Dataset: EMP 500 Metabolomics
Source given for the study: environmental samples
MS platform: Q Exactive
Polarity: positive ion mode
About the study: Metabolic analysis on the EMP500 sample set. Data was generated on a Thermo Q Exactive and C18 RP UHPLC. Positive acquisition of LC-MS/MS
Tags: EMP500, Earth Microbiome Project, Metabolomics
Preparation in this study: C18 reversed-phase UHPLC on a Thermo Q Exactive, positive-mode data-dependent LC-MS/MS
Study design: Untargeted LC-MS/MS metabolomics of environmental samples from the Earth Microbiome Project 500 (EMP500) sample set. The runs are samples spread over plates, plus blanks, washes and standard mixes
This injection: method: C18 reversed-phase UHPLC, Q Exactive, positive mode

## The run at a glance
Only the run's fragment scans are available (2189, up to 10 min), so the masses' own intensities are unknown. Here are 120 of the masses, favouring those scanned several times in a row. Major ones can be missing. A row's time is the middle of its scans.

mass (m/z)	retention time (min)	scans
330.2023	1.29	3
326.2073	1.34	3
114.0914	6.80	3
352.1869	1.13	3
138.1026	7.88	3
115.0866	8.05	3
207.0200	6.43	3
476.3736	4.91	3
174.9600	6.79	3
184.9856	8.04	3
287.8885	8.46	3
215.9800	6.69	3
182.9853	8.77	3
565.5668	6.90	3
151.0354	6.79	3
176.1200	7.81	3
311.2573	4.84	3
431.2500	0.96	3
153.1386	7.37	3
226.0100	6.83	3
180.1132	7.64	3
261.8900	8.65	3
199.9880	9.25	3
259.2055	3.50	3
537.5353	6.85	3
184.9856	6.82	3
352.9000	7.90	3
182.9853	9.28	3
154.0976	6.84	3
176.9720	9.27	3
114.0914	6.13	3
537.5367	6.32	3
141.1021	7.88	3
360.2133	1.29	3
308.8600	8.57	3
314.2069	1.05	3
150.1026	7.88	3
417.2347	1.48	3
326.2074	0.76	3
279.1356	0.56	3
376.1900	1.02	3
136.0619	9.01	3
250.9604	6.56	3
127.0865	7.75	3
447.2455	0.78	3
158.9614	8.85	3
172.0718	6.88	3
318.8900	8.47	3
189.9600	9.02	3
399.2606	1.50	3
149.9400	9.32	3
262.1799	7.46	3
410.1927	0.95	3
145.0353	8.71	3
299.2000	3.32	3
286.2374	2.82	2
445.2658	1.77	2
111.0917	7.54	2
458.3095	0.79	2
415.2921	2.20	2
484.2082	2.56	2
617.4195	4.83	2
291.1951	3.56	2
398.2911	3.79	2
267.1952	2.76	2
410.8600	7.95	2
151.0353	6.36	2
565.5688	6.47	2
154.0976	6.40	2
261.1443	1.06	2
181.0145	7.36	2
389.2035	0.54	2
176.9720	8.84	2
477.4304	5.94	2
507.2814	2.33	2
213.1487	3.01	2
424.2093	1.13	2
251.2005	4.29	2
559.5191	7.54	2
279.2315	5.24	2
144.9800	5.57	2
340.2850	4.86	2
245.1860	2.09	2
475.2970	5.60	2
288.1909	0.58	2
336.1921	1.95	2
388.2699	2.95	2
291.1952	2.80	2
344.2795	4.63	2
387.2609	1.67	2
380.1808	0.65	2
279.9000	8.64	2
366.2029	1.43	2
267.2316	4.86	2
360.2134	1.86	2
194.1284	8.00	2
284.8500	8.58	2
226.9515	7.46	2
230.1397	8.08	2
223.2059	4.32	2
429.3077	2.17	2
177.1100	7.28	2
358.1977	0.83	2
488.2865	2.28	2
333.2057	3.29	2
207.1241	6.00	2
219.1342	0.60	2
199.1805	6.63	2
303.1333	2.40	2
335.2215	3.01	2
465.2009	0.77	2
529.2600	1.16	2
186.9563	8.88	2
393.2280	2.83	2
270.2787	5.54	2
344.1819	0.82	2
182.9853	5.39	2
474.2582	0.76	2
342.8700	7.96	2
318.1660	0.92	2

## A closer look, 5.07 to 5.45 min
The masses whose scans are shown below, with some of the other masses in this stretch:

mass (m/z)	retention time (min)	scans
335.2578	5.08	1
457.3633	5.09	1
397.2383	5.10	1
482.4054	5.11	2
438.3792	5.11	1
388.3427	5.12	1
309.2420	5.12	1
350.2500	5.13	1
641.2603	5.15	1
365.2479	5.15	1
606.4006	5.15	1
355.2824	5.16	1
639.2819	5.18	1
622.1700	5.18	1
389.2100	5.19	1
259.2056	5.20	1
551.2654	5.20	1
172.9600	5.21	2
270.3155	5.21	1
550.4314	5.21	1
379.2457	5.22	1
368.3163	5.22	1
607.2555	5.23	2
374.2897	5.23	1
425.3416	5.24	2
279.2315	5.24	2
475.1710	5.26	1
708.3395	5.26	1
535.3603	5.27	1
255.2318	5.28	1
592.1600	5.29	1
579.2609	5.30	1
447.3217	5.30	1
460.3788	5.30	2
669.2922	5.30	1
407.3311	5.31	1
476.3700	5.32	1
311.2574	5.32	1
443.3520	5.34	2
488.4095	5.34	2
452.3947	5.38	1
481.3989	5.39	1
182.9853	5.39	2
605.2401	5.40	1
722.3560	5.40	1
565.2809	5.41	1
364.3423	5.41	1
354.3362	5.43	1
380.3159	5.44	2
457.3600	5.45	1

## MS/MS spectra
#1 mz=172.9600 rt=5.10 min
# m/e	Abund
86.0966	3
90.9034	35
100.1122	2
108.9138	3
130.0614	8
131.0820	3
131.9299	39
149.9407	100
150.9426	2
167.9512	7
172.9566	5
Likely inorganic or metal-containing ion. Estimated probability 0.80.

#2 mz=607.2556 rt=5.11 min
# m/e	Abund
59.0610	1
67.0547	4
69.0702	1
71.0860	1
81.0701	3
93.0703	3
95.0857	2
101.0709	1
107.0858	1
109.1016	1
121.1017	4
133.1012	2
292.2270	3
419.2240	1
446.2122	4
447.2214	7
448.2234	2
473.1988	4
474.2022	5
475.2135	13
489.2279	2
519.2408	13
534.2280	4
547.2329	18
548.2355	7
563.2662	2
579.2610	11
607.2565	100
Ion formula probably C35H35N4O6+. Estimated probability 0.83.
Assigned peaks: 59.0610 = C2H7N2+ | 67.0547 = C5H7+ | 69.0702 = C5H9+ | 71.0860 = C5H11+ | 81.0701 = C6H9+ | 93.0703 = C7H9+ | 95.0857 = C7H11+ | 101.0709 = C4H9N2O+ | 107.0858 = C8H11+ | 109.1016 = C8H13+ | 121.1017 = C9H13+ | 133.1012 = C10H13+ | 446.2122 = C31H28NO2+ | 474.2022 = C27H28N3O5+ | 475.2135 = C30H27N4O2+ | 519.2408 = C32H31N4O3+ loss of C3H4O3 | 534.2280 = C34H32NO5+ loss of CH3N3O | 547.2329 = C33H31N4O4+ loss of C2H4O2 | 563.2662 = C34H35N4O4+ loss of CO2 | 579.2610 = C34H35N4O5+ loss of CO | 607.2565 = C35H35N4O6+ (precursor)

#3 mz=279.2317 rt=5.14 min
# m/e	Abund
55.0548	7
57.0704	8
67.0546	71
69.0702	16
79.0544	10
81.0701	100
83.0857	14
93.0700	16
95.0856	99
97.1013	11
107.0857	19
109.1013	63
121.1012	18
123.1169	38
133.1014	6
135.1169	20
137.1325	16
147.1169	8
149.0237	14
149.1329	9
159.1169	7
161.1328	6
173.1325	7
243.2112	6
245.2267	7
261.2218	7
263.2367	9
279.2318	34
The ion is C18H31O2+. Estimated probability 1.00.
Assigned peaks: 55.0548 = C4H7+ | 57.0704 = C4H9+ | 67.0546 = C5H7+ | 69.0702 = C5H9+ | 79.0544 = C6H7+ | 81.0701 = C6H9+ | 83.0857 = C6H11+ | 93.0700 = C7H9+ | 95.0856 = C7H11+ | 97.1013 = C7H13+ | 107.0857 = C8H11+ | 109.1013 = C8H13+ | 121.1012 = C9H13+ | 123.1169 = C9H15+ | 133.1014 = C10H13+ | 135.1169 = C10H15+ | 137.1325 = C10H17+ | 147.1169 = C11H15+ | 149.1329 = C11H17+ | 161.1328 = C12H17+ | 243.2112 = C18H27+ loss of 2 H2O | 261.2218 = C18H29O+ loss of H2O | 279.2318 = C18H31O2+ (precursor)

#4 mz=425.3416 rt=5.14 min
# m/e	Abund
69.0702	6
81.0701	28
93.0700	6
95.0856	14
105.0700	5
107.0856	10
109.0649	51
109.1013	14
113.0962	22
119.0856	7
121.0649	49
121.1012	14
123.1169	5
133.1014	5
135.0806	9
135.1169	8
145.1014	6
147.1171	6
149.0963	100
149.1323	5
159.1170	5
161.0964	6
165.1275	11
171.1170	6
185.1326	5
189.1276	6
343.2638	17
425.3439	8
Ion formula probably C29H45O2+. Estimated probability 0.72.
Assigned peaks: 69.0702 = C5H9+ | 81.0701 = C6H9+ | 93.0700 = C7H9+ | 95.0856 = C7H11+ | 105.0700 = C8H9+ | 107.0856 = C8H11+ | 109.0649 = C7H9O+ | 109.1013 = C8H13+ | 113.0962 = C7H13O+ | 119.0856 = C9H11+ | 121.0649 = C8H9O+ | 121.1012 = C9H13+ | 123.1169 = C9H15+ | 133.1014 = C10H13+ | 135.0806 = C9H11O+ | 135.1169 = C10H15+ | 145.1014 = C11H13+ | 147.1171 = C11H15+ | 149.0963 = C10H13O+ | 149.1323 = C11H17+ | 159.1170 = C12H15+ | 161.0964 = C11H13O+ | 165.1275 = C11H17O+ | 171.1170 = C13H15+ | 185.1326 = C14H17+ | 189.1276 = C13H17O+ | 343.2638 = C23H35O2+ loss of C6H10 | 425.3439 = C29H45O2+ (precursor)

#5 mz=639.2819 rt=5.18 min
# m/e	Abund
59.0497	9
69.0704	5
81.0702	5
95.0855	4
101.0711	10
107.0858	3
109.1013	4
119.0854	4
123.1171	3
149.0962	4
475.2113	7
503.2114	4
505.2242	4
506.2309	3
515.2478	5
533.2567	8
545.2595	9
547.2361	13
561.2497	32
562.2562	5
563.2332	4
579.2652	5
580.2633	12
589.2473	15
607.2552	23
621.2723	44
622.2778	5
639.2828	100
Ion C33H40FN4O8+; neutral C33H39FN4O8, RDBE 16; structure open.
Assigned peaks: 59.0497 = C3H7O+ | 69.0704 = C5H9+ | 81.0702 = C6H9+ | 95.0855 = C7H11+ | 101.0711 = C4H9N2O+ | 109.1013 = C8H13+ | 119.0854 = C9H11+ | 123.1171 = C9H15+ | 149.0962 = C10H13O+ | 563.2332 = C30H32FN4O6+ loss of C3H8O2 | 579.2652 = C31H36FN4O6+ loss of C2H4O2 | 580.2633 = C31H38N3O8+ loss of C2H2FN | 589.2473 = C32H34FN4O6+ | 607.2552 = C32H36FN4O7+ loss of CH4O | 621.2723 = C33H38FN4O7+ loss of H2O | 639.2828 = C33H40FN4O8+ (precursor)

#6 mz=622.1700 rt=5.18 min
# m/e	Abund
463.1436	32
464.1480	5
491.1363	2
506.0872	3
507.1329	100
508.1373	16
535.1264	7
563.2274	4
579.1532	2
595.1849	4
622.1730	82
Formula candidates: C35H28NO10+, score 0.13. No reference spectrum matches.

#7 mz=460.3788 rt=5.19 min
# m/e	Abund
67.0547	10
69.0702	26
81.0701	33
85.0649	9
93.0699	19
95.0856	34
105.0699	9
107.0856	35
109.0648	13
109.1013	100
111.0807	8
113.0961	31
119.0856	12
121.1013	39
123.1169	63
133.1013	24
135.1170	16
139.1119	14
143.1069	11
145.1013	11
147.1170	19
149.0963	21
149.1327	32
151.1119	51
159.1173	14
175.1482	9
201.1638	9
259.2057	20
Likely formula C29H46O3 ([M+NH4]+, ion C29H50NO3+). Estimated probability 0.85.
Assigned peaks: 67.0547 = C5H7+ | 69.0702 = C5H9+ | 81.0701 = C6H9+ | 85.0649 = C5H9O+ | 93.0699 = C7H9+ | 95.0856 = C7H11+ | 105.0699 = C8H9+ | 107.0856 = C8H11+ | 109.0648 = C7H9O+ | 109.1013 = C8H13+ | 111.0807 = C7H11O+ | 113.0961 = C7H13O+ | 119.0856 = C9H11+ | 121.1013 = C9H13+ | 123.1169 = C9H15+ | 133.1013 = C10H13+ | 135.1170 = C10H15+ | 139.1119 = C9H15O+ | 143.1069 = C8H15O2+ | 145.1013 = C11H13+ | 147.1170 = C11H15+ | 149.0963 = C10H13O+ | 149.1327 = C11H17+ | 151.1119 = C10H15O+ | 159.1173 = C12H15+ | 175.1482 = C13H19+ | 201.1638 = C15H21+ | 259.2057 = C18H27O+

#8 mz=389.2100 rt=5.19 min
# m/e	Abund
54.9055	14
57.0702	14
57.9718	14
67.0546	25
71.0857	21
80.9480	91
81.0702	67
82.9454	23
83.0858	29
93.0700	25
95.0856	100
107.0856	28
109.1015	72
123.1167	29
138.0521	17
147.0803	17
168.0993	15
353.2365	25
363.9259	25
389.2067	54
Fragments with one fitting formula: 123.1167 C9H15+, 109.1015 C8H13+, 107.0856 C8H11+, 95.0856 C7H11+, 93.0700 C7H9+, 83.0858 C6H11+, 81.0702 C6H9+, 71.0857 C5H11+, 67.0546 C5H7+, 57.0702 C4H9+. No formula scored well. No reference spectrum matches.

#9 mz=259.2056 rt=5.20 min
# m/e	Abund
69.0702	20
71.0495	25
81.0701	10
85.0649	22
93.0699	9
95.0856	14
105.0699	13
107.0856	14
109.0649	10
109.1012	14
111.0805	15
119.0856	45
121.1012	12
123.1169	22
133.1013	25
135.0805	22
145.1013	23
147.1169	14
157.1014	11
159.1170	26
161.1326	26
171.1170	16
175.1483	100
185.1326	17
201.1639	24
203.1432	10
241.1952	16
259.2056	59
The ion is C18H27O+. Estimated probability 1.00. Class: Prenol lipids.
Assigned peaks: 69.0702 = C5H9+ | 71.0495 = C4H7O+ | 81.0701 = C6H9+ | 85.0649 = C5H9O+ | 93.0699 = C7H9+ | 95.0856 = C7H11+ | 105.0699 = C8H9+ | 107.0856 = C8H11+ | 109.0649 = C7H9O+ | 109.1012 = C8H13+ | 111.0805 = C7H11O+ | 119.0856 = C9H11+ | 121.1012 = C9H13+ | 123.1169 = C9H15+ | 133.1013 = C10H13+ | 135.0805 = C9H11O+ | 145.1013 = C11H13+ | 147.1169 = C11H15+ | 157.1014 = C12H13+ | 159.1170 = C12H15+ | 161.1326 = C12H17+ loss of C6H10O | 171.1170 = C13H15+ loss of C5H12O | 175.1483 = C13H19+ loss of C5H8O | 185.1326 = C14H17+ loss of C4H10O | 201.1639 = C15H21+ loss of C3H6O | 203.1432 = C14H19O+ loss of C4H8 | 241.1952 = C18H25+ loss of H2O | 259.2056 = C18H27O+ (precursor)

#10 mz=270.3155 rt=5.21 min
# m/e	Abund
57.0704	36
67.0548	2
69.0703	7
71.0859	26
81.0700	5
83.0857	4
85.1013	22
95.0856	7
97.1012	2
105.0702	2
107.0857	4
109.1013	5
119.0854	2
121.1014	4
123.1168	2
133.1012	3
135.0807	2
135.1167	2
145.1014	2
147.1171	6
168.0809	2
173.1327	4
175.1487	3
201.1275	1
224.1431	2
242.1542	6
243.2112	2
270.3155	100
The ion is C18H40N+. Estimated probability 1.00.
Assigned peaks: 57.0704 = C4H9+ | 69.0703 = C5H9+ | 71.0859 = C5H11+ | 83.0857 = C6H11+ | 85.1013 = C6H13+ | 97.1012 = C7H13+ | 270.3155 = C18H40N+ (precursor)

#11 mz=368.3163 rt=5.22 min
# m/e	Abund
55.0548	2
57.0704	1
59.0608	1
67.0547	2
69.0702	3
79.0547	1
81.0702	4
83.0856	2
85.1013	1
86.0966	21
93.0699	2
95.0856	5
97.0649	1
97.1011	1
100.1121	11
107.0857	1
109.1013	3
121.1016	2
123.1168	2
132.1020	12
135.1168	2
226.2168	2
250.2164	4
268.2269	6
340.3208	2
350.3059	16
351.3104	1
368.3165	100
The ion is C22H42NO3+. Estimated probability 0.99.
Assigned peaks: 55.0548 = C4H7+ | 57.0704 = C4H9+ | 67.0547 = C5H7+ | 69.0702 = C5H9+ | 79.0547 = C6H7+ | 81.0702 = C6H9+ | 83.0856 = C6H11+ | 85.1013 = C6H13+ | 86.0966 = C5H12N+ | 93.0699 = C7H9+ | 95.0856 = C7H11+ | 97.0649 = C6H9O+ | 97.1011 = C7H13+ | 100.1121 = C6H14N+ | 107.0857 = C8H11+ | 109.1013 = C8H13+ | 121.1016 = C9H13+ | 123.1168 = C9H15+ | 132.1020 = C6H14NO2+ | 135.1168 = C10H15+ | 226.2168 = C14H28NO+ | 250.2164 = C16H28NO+ | 268.2269 = C16H30NO2+ | 340.3208 = C21H42NO2+ loss of CO | 350.3059 = C22H40NO2+ loss of H2O | 368.3165 = C22H42NO3+ (precursor)

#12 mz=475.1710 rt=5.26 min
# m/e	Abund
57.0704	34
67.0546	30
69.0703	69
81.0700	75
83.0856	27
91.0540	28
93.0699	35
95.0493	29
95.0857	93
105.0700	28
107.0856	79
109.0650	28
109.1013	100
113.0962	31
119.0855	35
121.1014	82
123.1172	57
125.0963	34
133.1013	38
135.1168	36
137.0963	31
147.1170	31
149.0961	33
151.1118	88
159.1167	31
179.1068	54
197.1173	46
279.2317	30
Fragments with one fitting formula: 159.1167 C12H15+, 147.1170 C11H15+, 135.1168 C10H15+, 133.1013 C10H13+, 123.1172 C9H15+, 121.1014 C9H13+, 119.0855 C9H11+, 109.1013 C8H13+, 107.0856 C8H11+, 105.0700 C8H9+, 95.0857 C7H11+, 93.0699 C7H9+, 91.0540 C7H7+, 83.0856 C6H11+, 81.0700 C6H9+, 69.0703 C5H9+, 67.0546 C5H7+, 57.0704 C4H9+. Commonly read as 91.0540 (benzyl or tropylium), though other structures fit. Formula candidates: C23H27N2O9+, score 0.10. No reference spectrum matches. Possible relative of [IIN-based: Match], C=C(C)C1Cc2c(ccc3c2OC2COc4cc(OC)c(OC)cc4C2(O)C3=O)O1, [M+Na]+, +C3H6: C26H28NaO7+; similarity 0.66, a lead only.

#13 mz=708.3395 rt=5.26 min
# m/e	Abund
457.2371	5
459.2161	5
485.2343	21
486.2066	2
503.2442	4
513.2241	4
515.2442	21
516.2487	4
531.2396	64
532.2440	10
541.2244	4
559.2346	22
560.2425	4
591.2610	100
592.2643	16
Ion formula probably C40H46N5O7+. Estimated probability 0.57.
Assigned peaks: 559.2346 = C34H31N4O4+ | 591.2610 = C35H35N4O5+

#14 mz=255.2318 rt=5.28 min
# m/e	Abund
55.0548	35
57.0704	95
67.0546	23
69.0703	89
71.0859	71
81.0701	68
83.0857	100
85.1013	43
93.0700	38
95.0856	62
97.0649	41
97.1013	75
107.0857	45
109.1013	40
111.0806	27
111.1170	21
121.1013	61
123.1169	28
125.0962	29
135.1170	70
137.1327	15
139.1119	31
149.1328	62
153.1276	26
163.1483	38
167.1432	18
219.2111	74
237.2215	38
The ion is C16H31O2+. Estimated probability 1.00.
Assigned peaks: 55.0548 = C4H7+ | 57.0704 = C4H9+ | 67.0546 = C5H7+ | 69.0703 = C5H9+ | 71.0859 = C5H11+ | 81.0701 = C6H9+ | 83.0857 = C6H11+ | 85.1013 = C6H13+ | 93.0700 = C7H9+ | 95.0856 = C7H11+ | 97.0649 = C6H9O+ | 97.1013 = C7H13+ | 107.0857 = C8H11+ | 109.1013 = C8H13+ | 111.0806 = C7H11O+ | 111.1170 = C8H15+ | 121.1013 = C9H13+ | 123.1169 = C9H15+ | 125.0962 = C8H13O+ | 135.1170 = C10H15+ | 137.1327 = C10H17+ | 139.1119 = C9H15O+ | 153.1276 = C10H17O+ | 167.1432 = C11H19O+ loss of C5H12O | 219.2111 = C16H27+ loss of 2 H2O | 237.2215 = C16H29O+ loss of H2O

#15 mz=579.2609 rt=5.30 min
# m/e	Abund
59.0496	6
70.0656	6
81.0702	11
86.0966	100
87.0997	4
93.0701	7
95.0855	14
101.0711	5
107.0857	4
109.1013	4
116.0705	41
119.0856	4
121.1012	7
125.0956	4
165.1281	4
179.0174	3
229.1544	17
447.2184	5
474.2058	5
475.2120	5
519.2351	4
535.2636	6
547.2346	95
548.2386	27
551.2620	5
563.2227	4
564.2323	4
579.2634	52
Likely formula C34H34N4O5 ([M+H]+, ion C34H35N4O5+). Estimated probability 0.73.
Assigned peaks: 59.0496 = C3H7O+ | 70.0656 = C4H8N+ | 81.0702 = C6H9+ | 86.0966 = C5H12N+ | 93.0701 = C7H9+ | 95.0855 = C7H11+ | 101.0711 = C4H9N2O+ | 107.0857 = C8H11+ | 116.0705 = C5H10NO2+ | 119.0856 = C9H11+ | 121.1012 = C9H13+ | 165.1281 = C11H17O+ | 229.1544 = C11H21N2O3+ | 447.2184 = C29H27N4O+ | 475.2120 = C30H27N4O2+ | 547.2346 = C33H31N4O4+ loss of CH4O | 579.2634 = C34H35N4O5+ (precursor)

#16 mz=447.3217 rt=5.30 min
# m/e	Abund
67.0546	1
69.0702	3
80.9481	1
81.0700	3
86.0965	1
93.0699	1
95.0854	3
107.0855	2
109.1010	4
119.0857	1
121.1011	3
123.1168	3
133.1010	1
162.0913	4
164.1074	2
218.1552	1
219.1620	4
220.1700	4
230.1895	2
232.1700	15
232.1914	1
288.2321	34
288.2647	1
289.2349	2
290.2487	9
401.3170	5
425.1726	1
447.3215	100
The ion is C26H43N2O4+. Estimated probability 0.99.
Assigned peaks: 67.0546 = C5H7+ | 69.0702 = C5H9+ | 81.0700 = C6H9+ | 86.0965 = C5H12N+ | 95.0854 = C7H11+ | 107.0855 = C8H11+ | 109.1010 = C8H13+ | 121.1011 = C9H13+ | 123.1168 = C9H15+ | 162.0913 = C10H12NO+ | 164.1074 = C10H14NO+ | 219.1620 = C14H21NO+• | 220.1700 = C14H22NO+ | 230.1895 = C16H24N+ | 232.1700 = C15H22NO+ | 288.2321 = C19H30NO+ | 290.2487 = C19H32NO+ | 401.3170 = C25H41N2O2+ loss of CH2O2 | 447.3215 = C26H43N2O4+ (precursor)

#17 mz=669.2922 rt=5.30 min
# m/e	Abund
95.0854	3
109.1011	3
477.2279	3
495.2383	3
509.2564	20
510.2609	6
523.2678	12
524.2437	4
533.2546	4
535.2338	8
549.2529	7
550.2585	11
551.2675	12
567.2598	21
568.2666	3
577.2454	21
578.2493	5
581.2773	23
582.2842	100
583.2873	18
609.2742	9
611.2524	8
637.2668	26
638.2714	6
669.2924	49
Precursor loses CH4O to 637.2668. Formula candidates: C36H45O12+, score 0.25. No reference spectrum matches.

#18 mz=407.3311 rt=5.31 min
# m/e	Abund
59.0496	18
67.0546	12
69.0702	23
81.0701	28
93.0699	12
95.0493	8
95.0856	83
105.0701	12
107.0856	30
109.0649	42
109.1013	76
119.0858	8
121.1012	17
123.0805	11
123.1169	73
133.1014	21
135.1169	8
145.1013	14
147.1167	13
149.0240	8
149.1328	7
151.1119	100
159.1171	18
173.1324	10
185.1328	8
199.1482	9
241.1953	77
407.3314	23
Comes out with scan 7, and together they fit one molecule, C29H46O3, as [M+NH4]+ there and [M+H-2H2O]+ here. That would make the ion C29H43O+.
Assigned peaks: 59.0496 = C3H7O+ | 67.0546 = C5H7+ | 69.0702 = C5H9+ | 81.0701 = C6H9+ | 93.0699 = C7H9+ | 95.0493 = C6H7O+ | 95.0856 = C7H11+ | 105.0701 = C8H9+ | 107.0856 = C8H11+ | 109.0649 = C7H9O+ | 109.1013 = C8H13+ | 119.0858 = C9H11+ | 121.1012 = C9H13+ | 123.0805 = C8H11O+ | 123.1169 = C9H15+ | 133.1014 = C10H13+ | 135.1169 = C10H15+ | 145.1013 = C11H13+ | 147.1167 = C11H15+ | 149.1328 = C11H17+ | 151.1119 = C10H15O+ | 159.1171 = C12H15+ | 173.1324 = C13H17+ | 185.1328 = C14H17+ | 199.1482 = C15H19+ | 241.1953 = C18H25+ | 407.3314 = C29H43O+ (precursor)
Chance of each structure for C29H42O [M+H]+: CC12CCC(C3=CCCC3)CC1=CC(O)C1C2CCC2(C)C(C3=CCCC3)CCC12, p=10% | not listed, p=90%

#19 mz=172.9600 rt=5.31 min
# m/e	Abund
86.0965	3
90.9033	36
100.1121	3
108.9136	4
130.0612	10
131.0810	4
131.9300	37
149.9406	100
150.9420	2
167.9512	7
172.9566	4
Likely inorganic or metal-containing ion. Estimated probability 0.80.

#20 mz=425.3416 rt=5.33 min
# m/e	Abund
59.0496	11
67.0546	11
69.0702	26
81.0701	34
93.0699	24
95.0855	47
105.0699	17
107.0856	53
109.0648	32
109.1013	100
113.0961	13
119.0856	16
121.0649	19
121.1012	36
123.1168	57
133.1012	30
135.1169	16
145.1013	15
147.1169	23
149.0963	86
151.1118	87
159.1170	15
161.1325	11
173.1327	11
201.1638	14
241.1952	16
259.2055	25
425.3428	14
Comes out with scan 7, and together they fit one molecule, C29H46O3, as [M+NH4]+ there and [M+H-H2O]+ here. The ion is then C29H45O2+.
Assigned peaks: 59.0496 = C3H7O+ | 67.0546 = C5H7+ | 69.0702 = C5H9+ | 81.0701 = C6H9+ | 93.0699 = C7H9+ | 95.0855 = C7H11+ | 105.0699 = C8H9+ | 107.0856 = C8H11+ | 109.0648 = C7H9O+ | 109.1013 = C8H13+ | 113.0961 = C7H13O+ | 119.0856 = C9H11+ | 121.0649 = C8H9O+ | 121.1012 = C9H13+ | 123.1168 = C9H15+ | 133.1012 = C10H13+ | 135.1169 = C10H15+ | 145.1013 = C11H13+ | 147.1169 = C11H15+ | 149.0963 = C10H13O+ | 151.1118 = C10H15O+ | 159.1170 = C12H15+ | 161.1325 = C12H17+ | 173.1327 = C13H17+ | 201.1638 = C15H21+ | 241.1952 = C18H25+ | 259.2055 = C18H27O+ | 425.3428 = C29H45O2+ (precursor)

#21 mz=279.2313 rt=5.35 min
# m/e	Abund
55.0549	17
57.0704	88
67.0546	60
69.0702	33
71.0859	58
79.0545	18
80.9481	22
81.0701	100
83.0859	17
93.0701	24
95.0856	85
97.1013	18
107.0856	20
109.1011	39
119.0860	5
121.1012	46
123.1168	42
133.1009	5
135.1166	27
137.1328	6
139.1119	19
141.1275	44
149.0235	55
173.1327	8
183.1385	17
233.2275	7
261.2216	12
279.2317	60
The ion is C18H31O2+. Estimated probability 1.00.
Assigned peaks: 55.0549 = C4H7+ | 57.0704 = C4H9+ | 67.0546 = C5H7+ | 69.0702 = C5H9+ | 71.0859 = C5H11+ | 79.0545 = C6H7+ | 81.0701 = C6H9+ | 83.0859 = C6H11+ | 93.0701 = C7H9+ | 95.0856 = C7H11+ | 97.1013 = C7H13+ | 107.0856 = C8H11+ | 109.1011 = C8H13+ | 119.0860 = C9H11+ | 121.1012 = C9H13+ | 123.1168 = C9H15+ | 133.1009 = C10H13+ | 135.1166 = C10H15+ | 137.1328 = C10H17+ | 139.1119 = C9H15O+ | 141.1275 = C9H17O+ | 183.1385 = C11H19O2+ loss of C7H12 | 233.2275 = C17H29+ loss of CH2O2 | 261.2216 = C18H29O+ loss of H2O | 279.2317 = C18H31O2+ (precursor)

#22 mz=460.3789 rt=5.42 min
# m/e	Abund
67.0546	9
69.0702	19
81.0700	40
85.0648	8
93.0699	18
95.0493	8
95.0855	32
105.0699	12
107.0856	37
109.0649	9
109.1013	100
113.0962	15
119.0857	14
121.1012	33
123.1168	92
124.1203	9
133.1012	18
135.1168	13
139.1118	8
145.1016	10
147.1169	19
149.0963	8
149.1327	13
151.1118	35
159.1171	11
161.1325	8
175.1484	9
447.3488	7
Likely formula C29H46O3 ([M+NH4]+, ion C29H50NO3+). Estimated probability 0.85.
Assigned peaks: 67.0546 = C5H7+ | 69.0702 = C5H9+ | 81.0700 = C6H9+ | 85.0648 = C5H9O+ | 93.0699 = C7H9+ | 95.0493 = C6H7O+ | 95.0855 = C7H11+ | 105.0699 = C8H9+ | 107.0856 = C8H11+ | 109.0649 = C7H9O+ | 109.1013 = C8H13+ | 113.0962 = C7H13O+ | 119.0857 = C9H11+ | 121.1012 = C9H13+ | 123.1168 = C9H15+ | 133.1012 = C10H13+ | 135.1168 = C10H15+ | 139.1118 = C9H15O+ | 145.1016 = C11H13+ | 147.1169 = C11H15+ | 149.0963 = C10H13O+ | 149.1327 = C11H17+ | 151.1118 = C10H15O+ | 159.1171 = C12H15+ | 161.1325 = C12H17+ | 175.1484 = C13H19+

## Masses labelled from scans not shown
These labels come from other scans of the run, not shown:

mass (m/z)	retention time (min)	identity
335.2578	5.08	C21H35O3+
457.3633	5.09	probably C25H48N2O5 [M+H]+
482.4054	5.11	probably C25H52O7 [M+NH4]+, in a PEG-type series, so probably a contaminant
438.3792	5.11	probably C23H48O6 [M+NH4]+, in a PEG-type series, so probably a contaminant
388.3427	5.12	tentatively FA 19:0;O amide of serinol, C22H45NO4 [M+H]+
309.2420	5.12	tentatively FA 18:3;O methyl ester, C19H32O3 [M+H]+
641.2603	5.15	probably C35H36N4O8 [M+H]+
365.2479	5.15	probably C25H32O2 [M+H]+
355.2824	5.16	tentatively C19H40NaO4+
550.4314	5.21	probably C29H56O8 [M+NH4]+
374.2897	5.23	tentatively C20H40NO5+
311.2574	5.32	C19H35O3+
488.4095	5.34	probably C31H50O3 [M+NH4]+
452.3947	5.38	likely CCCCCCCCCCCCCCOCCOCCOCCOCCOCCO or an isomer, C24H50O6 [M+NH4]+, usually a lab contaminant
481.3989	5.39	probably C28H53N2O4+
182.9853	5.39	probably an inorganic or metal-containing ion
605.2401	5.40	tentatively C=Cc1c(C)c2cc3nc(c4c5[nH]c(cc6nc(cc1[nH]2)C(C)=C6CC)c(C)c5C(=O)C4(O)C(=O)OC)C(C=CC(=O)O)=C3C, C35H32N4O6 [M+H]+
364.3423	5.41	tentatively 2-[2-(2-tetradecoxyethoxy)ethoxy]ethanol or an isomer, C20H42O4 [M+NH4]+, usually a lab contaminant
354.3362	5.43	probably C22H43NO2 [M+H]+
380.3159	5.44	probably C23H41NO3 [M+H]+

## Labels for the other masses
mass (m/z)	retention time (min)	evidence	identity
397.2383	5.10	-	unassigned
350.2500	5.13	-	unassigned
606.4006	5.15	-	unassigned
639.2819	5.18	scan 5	C33H40FN4O8+
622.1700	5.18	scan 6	unassigned
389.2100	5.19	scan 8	unassigned
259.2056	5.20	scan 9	C18H27O+
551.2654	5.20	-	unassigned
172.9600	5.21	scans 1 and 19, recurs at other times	probably an inorganic or metal-containing ion (perhaps background, or a peak's tail)
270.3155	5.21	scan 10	C18H40N+
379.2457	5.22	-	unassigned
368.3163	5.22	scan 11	C22H42NO3+
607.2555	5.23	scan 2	tentatively C35H35N4O6+
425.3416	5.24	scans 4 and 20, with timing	probably [M+H-H2O]+ of the molecule that gives 460.3788 (C29H46O3)
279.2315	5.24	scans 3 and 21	C18H31O2+
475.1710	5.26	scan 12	unassigned
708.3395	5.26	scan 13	tentatively C40H46N5O7+
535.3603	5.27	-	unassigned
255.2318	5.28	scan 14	C16H31O2+
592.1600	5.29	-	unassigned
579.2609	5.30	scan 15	probably C34H34N4O5 [M+H]+
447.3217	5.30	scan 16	C26H43N2O4+
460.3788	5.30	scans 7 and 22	probably C29H46O3 [M+NH4]+
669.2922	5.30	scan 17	unassigned
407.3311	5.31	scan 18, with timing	probably [M+H-2H2O]+ of the molecule that gives 460.3788 (C29H46O3)
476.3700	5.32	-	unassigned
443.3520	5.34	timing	probably [M+H]+ of the molecule that gives 460.3788 (C29H46O3)
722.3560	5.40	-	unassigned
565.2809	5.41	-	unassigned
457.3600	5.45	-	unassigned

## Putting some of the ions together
- At 5.30 min, 4 masses probably come from one molecule, C29H46O3: 460.3788 [M+NH4]+, 443.3520 [M+H]+, 425.3416 [M+H-H2O]+ and 407.3311 [M+H-2H2O]+.